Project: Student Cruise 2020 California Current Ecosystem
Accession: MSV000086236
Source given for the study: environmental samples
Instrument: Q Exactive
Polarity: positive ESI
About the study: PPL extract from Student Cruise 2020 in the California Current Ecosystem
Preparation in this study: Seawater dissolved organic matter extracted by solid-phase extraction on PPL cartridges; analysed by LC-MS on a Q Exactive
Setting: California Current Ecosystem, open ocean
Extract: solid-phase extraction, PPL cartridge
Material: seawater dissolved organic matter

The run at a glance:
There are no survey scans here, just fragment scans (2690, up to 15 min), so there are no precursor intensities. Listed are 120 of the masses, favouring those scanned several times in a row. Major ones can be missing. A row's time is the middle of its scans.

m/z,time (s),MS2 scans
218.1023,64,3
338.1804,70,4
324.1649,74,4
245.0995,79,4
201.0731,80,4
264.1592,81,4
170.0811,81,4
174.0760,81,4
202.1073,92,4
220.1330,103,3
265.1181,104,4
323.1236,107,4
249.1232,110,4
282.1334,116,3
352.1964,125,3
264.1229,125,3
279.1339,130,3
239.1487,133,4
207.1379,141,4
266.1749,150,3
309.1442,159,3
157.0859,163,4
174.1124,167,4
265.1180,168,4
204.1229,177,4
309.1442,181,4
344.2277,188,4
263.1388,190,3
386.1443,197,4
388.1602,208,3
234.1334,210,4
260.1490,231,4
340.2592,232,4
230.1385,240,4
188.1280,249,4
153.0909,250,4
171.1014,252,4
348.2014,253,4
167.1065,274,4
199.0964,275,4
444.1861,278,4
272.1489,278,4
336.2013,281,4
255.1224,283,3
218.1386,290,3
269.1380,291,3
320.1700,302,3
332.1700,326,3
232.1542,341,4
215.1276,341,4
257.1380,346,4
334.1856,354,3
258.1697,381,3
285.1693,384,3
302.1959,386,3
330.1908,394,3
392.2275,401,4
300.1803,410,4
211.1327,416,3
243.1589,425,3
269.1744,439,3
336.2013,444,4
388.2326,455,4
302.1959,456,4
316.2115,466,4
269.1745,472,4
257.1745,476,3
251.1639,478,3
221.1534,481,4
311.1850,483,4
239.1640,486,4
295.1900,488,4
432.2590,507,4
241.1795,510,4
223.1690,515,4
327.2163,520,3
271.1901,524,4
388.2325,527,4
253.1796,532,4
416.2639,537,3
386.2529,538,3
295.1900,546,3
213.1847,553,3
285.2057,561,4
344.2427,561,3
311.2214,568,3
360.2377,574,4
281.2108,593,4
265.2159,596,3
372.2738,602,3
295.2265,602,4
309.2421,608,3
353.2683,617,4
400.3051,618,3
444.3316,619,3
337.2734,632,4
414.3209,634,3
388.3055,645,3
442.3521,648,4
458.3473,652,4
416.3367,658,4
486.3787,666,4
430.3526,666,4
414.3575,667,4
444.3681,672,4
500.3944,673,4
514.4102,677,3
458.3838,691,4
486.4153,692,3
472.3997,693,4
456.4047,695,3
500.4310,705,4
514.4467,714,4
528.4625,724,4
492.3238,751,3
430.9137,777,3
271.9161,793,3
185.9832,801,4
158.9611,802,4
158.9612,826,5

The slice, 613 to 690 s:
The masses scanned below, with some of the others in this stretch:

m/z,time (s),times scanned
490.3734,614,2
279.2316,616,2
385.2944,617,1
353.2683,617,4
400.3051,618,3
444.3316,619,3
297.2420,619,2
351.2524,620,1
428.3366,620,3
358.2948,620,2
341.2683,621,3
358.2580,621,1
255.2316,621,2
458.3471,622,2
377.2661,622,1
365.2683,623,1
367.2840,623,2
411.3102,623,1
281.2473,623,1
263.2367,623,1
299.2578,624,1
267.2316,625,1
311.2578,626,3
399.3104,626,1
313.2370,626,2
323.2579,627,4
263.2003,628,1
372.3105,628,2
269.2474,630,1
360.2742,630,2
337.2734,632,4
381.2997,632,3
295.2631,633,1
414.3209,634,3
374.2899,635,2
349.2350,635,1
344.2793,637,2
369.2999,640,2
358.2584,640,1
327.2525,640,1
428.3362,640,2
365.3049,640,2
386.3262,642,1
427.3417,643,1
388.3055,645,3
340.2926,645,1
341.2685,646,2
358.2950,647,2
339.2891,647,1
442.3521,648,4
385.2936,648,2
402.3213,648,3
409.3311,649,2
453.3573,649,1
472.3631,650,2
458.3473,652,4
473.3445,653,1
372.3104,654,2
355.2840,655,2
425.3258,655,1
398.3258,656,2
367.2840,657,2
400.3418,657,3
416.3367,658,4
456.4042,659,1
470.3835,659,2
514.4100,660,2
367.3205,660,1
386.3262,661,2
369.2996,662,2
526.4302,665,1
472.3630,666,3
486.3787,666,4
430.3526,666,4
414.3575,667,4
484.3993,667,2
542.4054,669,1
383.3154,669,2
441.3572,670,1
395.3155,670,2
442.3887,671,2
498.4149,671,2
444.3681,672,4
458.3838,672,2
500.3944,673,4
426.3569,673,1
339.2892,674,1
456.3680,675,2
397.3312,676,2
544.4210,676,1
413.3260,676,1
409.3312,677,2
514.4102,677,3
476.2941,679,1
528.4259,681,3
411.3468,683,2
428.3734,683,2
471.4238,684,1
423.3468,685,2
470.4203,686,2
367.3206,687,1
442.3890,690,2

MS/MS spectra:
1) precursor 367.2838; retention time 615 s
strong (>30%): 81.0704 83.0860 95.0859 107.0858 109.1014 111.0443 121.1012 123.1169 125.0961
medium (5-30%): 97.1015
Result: Composition C22H39O4+; not identified further. (p = 1.00)

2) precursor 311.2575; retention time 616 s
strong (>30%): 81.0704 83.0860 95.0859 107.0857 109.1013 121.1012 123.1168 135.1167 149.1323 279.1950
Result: Composition C19H35O3+; not identified further. (p = 1.00)

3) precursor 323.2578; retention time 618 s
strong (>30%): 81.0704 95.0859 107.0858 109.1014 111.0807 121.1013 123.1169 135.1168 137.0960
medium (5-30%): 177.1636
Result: Composition C20H35O3+; not identified further. (p = 1.00)

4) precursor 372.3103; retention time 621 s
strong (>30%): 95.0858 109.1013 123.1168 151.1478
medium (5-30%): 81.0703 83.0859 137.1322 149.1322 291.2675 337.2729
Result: Composition C21H42NO4+; not identified further. (p = 1.00)

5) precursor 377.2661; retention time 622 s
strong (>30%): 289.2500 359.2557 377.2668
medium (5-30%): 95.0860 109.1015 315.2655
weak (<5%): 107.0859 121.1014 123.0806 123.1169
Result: Likely formula C21H38O4 ([M+Na]+, ion C21H38NaO4+). (p = 0.94)

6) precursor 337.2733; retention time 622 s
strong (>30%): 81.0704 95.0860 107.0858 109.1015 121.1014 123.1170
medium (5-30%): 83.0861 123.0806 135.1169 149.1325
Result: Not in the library, but it fragments like FA 20:3 offset by +30.0106 = +CH2O. Likely C21H36O3, observed as [M+H]+. The scaffold is a hypothesis.

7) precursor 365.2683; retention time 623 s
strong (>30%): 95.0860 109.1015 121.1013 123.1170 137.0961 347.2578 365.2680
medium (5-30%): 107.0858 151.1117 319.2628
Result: Composition C22H37O4+; not identified further. (p = 1.00)

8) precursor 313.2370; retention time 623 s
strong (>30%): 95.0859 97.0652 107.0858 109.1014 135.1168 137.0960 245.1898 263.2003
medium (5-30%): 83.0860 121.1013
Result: Likely formula C18H32O4 ([M+H]+, ion C18H33O4+). (p = 0.83)

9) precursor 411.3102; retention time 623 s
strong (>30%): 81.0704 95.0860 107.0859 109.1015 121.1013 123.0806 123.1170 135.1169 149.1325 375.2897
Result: Likely formula C24H42O5 ([M+H]+, ion C24H43O5+). (p = 0.85)

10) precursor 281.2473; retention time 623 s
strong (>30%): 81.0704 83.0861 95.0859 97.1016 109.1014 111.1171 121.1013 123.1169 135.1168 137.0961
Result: Composition C18H33O2+; not identified further. (p = 1.00) Likely class: Fatty Acyls.

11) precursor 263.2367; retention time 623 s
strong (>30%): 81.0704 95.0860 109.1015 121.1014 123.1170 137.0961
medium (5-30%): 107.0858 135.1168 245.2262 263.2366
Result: Composition C18H31O+; not identified further. (p = 0.99) Likely class: Prenol lipids.

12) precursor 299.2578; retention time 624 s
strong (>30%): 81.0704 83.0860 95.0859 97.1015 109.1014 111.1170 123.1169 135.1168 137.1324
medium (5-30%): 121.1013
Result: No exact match. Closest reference: FA 18:2 ([M+H]+ 281.2475), shifted by +18.0106 (+H2O). Ion formula C18H35O3+. Most simply water added: a hydrated form, or a less dehydrated ion of the same compound, position undetermined. The formula is firmer than the structure.

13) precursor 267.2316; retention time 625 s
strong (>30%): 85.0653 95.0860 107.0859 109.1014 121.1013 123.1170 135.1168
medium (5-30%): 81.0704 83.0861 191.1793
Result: Likely formula C17H30O2 ([M+H]+, ion C17H31O2+). (p = 0.80)

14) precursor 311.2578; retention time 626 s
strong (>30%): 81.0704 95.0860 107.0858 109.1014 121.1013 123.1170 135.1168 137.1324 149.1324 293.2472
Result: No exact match. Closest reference: FA 20:2 ([M+H]+ 309.2788), shifted by +1.9793 (+O -CH2). So [M+H]+ of C19H34O3. The link is tentative.

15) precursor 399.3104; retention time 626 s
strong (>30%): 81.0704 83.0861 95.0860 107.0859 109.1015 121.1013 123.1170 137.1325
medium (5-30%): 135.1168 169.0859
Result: Likely formula C23H42O5 ([M+H]+, ion C23H43O5+). (p = 0.91)

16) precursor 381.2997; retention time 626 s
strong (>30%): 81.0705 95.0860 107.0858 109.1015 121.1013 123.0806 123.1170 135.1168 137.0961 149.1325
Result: Composition C23H41O4+; not identified further. (p = 1.00)

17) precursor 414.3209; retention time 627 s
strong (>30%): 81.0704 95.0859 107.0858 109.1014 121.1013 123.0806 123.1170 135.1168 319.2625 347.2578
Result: Composition C23H44NO5+; not identified further. (p = 1.00)

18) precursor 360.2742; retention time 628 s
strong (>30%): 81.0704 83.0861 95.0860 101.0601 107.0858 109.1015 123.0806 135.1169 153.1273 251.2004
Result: Likely formula C19H34O5 ([M+NH4]+, ion C19H38NO5+). (p = 0.90)

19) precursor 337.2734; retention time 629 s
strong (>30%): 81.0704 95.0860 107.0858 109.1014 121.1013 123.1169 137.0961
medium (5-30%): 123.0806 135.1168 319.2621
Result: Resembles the [M+H]+ spectrum of FA 18:3;O (m/z 295.2268); the precursor differs by +C3H6. Formula C21H36O3, [M+H]+. Reads as C3H6 more (longer chain). Treat the relationship as a lead only.

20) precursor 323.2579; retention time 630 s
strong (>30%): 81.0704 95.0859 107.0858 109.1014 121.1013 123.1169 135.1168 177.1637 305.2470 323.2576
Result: Composition C20H35O3+; not identified further. (p = 1.00)

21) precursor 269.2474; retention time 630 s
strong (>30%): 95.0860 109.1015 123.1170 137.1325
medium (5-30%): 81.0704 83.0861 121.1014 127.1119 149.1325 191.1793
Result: Likely formula C17H32O2 ([M+H]+, ion C17H33O2+). (p = 0.83)

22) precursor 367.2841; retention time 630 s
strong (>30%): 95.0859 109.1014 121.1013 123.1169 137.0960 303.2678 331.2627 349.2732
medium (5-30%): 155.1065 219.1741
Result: Composition C22H39O4+; not identified further. (p = 0.98)

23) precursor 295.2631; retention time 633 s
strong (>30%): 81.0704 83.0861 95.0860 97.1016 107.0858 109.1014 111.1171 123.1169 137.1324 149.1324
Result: Likely formula C19H34O2 ([M+H]+, ion C19H35O2+). (p = 0.74)

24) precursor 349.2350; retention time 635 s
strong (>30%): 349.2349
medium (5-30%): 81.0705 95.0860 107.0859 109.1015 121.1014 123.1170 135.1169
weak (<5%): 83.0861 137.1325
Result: Tentative composition C19H34NaO4+. This ion alone may not settle the call. (p = 0.84)

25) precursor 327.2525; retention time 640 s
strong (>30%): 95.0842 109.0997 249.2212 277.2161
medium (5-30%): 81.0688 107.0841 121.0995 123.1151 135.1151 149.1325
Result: Likely formula C19H34O4 ([M+H]+, ion C19H35O4+). (p = 0.84)

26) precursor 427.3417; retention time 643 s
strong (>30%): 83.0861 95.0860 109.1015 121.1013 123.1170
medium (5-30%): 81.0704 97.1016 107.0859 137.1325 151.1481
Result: Likely formula C25H46O5 ([M+H]+, ion C25H47O5+). (p = 0.87)

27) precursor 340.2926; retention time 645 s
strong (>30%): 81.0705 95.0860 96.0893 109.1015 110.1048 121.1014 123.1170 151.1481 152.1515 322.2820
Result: Losses from the precursor: H2O to 322.2820. Composition C21H39O3+; not identified further. The selected precursor is its M+1 isotope peak. (p = 0.91)

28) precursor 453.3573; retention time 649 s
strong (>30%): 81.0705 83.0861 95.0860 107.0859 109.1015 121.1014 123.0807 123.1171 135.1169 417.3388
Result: Likely formula C27H48O5 ([M+H]+, ion C27H49O5+). (p = 0.83)

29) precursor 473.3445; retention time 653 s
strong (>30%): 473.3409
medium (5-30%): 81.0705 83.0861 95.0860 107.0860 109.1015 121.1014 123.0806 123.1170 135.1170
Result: Small ions: 109.1015 C8H13+, 107.0860 C8H11+, 95.0860 C7H11+. Candidate ion formulas, none certain: C24H50NaO7+ 0.14. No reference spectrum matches.

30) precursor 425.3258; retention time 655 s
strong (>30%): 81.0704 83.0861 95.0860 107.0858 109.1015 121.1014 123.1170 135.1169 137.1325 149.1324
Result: Likely formula C25H44O5 ([M+H]+, ion C25H45O5+). (p = 0.88)

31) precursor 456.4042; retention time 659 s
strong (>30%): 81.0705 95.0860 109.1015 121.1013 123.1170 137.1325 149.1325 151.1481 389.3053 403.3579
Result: Likely formula C27H50O4 ([M+NH4]+, ion C27H54NO4+). (p = 0.89)

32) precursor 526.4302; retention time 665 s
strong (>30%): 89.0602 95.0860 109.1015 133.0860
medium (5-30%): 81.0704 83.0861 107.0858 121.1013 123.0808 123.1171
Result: Likely formula C27H56O8 ([M+NH4]+, ion C27H60NO8+). (p = 0.87).
Candidates for C27H56O8 [M+NH4]+, with the chance of each:
CCCCCCCCCCCCCOCCOCCOCCOCCOCCOCCOCCO 0.31
CC(C)CCCCCCCCCCOCCOCCOCCOCCOCCOCCOCCO 0.06
not listed 0.63

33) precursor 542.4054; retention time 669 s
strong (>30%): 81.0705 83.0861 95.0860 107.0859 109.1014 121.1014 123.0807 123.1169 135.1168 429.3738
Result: Small ions: 109.1014 C8H13+, 107.0859 C8H11+, 95.0860 C7H11+. Candidate ion formulas, none certain: C30H56NO7+ 0.48. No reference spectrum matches.

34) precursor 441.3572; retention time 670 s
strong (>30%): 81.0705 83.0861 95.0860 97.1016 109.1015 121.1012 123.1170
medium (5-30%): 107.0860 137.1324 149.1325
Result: Likely formula C26H48O5 ([M+H]+, ion C26H49O5+). (p = 0.79)

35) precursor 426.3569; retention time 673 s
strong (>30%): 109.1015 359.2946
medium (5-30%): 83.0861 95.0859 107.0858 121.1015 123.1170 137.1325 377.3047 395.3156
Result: Losses from the precursor: CH5N to 395.3156. Tentative composition C25H48NO4+. (p = 0.74)

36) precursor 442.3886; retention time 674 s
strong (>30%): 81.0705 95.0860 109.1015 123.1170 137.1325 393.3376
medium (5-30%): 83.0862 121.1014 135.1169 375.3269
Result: Tentatively the lipid FA 25:2;O2 methyl ester (C26H48O4, [M+NH4]+). (p = 0.54)

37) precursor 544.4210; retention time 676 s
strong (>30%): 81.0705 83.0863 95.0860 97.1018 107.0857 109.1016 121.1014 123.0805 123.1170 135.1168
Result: Small ions: 109.1016 C8H13+, 107.0857 C8H11+, 95.0860 C7H11+. Candidate ion formulas, none certain: C30H58NO7+ 0.43. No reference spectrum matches. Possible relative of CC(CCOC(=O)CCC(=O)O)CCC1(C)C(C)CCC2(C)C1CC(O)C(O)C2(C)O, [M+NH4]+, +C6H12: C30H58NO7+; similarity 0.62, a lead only.

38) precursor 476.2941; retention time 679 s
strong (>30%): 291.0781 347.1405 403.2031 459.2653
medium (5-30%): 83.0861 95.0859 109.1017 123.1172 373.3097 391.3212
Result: Small ions: 109.1017 C8H13+, 95.0859 C7H11+. No formula scored well. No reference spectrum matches.

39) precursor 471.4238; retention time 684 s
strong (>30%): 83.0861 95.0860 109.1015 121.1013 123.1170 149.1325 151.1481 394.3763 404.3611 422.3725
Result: Likely formula C28H52O4 ([M+NH4]+, ion C28H56NO4+). The selected precursor is its M+1 isotope peak. (p = 0.83)

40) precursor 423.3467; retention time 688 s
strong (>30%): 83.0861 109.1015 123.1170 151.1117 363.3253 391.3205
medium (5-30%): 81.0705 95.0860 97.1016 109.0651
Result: Losses from the precursor: CH4O to 391.3205, C2H4O2 to 363.3253. Likely formula C26H46O4 ([M+H]+, ion C26H47O4+). (p = 0.78)

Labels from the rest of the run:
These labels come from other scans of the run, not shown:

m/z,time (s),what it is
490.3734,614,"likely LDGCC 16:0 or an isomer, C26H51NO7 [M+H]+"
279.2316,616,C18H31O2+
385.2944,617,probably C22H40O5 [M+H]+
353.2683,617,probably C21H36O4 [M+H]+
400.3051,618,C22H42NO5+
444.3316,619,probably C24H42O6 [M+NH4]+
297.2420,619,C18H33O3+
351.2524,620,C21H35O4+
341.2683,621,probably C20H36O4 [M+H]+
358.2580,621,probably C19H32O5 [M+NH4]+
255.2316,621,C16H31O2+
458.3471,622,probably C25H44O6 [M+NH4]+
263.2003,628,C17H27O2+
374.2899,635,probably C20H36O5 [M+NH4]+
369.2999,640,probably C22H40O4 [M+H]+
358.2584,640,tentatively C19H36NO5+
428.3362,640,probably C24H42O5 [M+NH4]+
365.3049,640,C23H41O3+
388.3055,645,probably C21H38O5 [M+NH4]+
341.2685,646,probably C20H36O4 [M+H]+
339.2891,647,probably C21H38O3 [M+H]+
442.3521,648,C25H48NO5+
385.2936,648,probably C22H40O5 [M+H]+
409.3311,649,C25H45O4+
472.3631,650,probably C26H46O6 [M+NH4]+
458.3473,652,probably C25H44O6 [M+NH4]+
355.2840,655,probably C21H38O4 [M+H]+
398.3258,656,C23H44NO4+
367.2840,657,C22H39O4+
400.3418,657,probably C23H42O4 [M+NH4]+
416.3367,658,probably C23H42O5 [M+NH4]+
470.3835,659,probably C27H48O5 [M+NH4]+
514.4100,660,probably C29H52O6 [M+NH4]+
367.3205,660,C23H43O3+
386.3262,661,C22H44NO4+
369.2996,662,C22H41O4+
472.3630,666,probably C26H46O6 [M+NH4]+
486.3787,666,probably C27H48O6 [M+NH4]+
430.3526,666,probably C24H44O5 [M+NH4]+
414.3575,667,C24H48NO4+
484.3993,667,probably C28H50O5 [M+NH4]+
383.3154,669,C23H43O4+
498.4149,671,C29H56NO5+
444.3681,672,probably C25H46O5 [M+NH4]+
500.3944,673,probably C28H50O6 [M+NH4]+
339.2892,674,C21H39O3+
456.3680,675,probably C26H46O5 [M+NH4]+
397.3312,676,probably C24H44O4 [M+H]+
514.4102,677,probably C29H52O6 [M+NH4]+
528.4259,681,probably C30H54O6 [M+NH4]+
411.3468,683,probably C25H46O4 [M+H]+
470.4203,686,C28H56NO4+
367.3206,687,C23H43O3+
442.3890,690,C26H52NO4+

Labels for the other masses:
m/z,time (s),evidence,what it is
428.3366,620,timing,probably [M+NH4]+ of the molecule that gives 411.3102 (C24H42O5)
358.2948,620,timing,probably [M+NH4]+ of the molecule that gives 341.2683 (C20H36O4)
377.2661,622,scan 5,probably C21H38O4 [M+Na]+
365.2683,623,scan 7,C22H37O4+
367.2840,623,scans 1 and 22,C22H39O4+
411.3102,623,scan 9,probably C24H42O5 [M+H]+
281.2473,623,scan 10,C18H33O2+
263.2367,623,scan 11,C18H31O+
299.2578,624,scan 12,C18H35O3+
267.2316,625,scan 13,probably C17H30O2 [M+H]+
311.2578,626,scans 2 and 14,probably C19H34O3 [M+H]+
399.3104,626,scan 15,probably C23H42O5 [M+H]+
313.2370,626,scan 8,probably C18H32O4 [M+H]+
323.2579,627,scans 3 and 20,C20H35O3+
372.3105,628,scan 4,C21H42NO4+
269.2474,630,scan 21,probably C17H32O2 [M+H]+
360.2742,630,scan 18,probably C19H34O5 [M+NH4]+
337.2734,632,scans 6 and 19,probably C21H36O3 [M+H]+
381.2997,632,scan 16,C23H41O4+
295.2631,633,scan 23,probably C19H34O2 [M+H]+
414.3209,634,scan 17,C23H44NO5+
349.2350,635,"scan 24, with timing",probably [M+Na]+ of the molecule that gives 327.2525 (C19H34O4)
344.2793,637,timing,probably [M+NH4]+ of the molecule that gives 327.2525 (C19H34O4)
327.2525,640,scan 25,probably C19H34O4 [M+H]+
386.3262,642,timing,probably [M+NH4]+ of the molecule that gives 369.2999 (C22H40O4)
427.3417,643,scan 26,probably C25H46O5 [M+H]+
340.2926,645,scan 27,perhaps an isotope peak of C21H39O3+
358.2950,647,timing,probably [M+NH4]+ of the molecule that gives 341.2685 (C20H36O4)
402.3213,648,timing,probably [M+NH4]+ of the molecule that gives 385.2936 (C22H40O5)
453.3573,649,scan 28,probably C27H48O5 [M+H]+
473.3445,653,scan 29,unknown
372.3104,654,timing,probably [M+NH4]+ of the molecule that gives 355.2840 (C21H38O4)
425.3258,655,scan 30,probably C25H44O5 [M+H]+
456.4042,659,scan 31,probably C27H50O4 [M+NH4]+
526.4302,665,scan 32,"probably C27H56O8 [M+NH4]+, in a PEG-type series, so probably a contaminant"
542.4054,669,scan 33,unknown
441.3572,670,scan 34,probably C26H48O5 [M+H]+
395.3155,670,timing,probably [M+H-H2O]+ of the molecule that gives 430.3526 (C24H44O5)
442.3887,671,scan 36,"tentatively FA 25:2;O2 methyl ester, C26H48O4 [M+NH4]+"
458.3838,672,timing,probably [M+NH4]+ of the molecule that gives 441.3572 (C26H48O5)
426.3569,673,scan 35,tentatively C25H48NO4+
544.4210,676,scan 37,unknown
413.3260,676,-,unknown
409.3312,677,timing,probably [M+H-H2O]+ of the molecule that gives 444.3681 (C25H46O5)
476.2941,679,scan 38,unknown
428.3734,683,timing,probably [M+NH4]+ of the molecule that gives 411.3468 (C25H46O4)
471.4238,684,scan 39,perhaps an isotope peak of C28H56NO4+
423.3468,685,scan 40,probably C26H46O4 [M+H]+

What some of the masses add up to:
- At 621 s, 2 masses probably come from one molecule, C20H36O4: 341.2683 [M+H]+ and 358.2948 [M+NH4]+.
- At 623 s, 2 masses probably come from one molecule, C24H42O5: 411.3102 [M+H]+ and 428.3366 [M+NH4]+.
- At 640 s, 2 masses probably come from one molecule, C22H40O4: 369.2999 [M+H]+ and 386.3262 [M+NH4]+.
- At 640 s, 3 masses probably come from one molecule, C19H34O4: 327.2525 [M+H]+, 349.2350 [M+Na]+ and 344.2793 [M+NH4]+.
- At 646 s, 2 masses probably come from one molecule, C20H36O4: 341.2685 [M+H]+ and 358.2950 [M+NH4]+.
- At 648 s, 2 masses probably come from one molecule, C22H40O5: 385.2936 [M+H]+ and 402.3213 [M+NH4]+.
- At 655 s, 2 masses probably come from one molecule, C21H38O4: 355.2840 [M+H]+ and 372.3104 [M+NH4]+.
- At 666 s, 2 masses probably come from one molecule, C24H44O5: 430.3526 [M+NH4]+ and 395.3155 [M+H-H2O]+.
- At 670 s, 2 masses probably come from one molecule, C26H48O5: 441.3572 [M+H]+ and 458.3838 [M+NH4]+.
- At 672 s, 2 masses probably come from one molecule, C25H46O5: 444.3681 [M+NH4]+ and 409.3312 [M+H-H2O]+.
- At 683 s, 2 masses probably come from one molecule, C25H46O4: 411.3468 [M+H]+ and 428.3734 [M+NH4]+.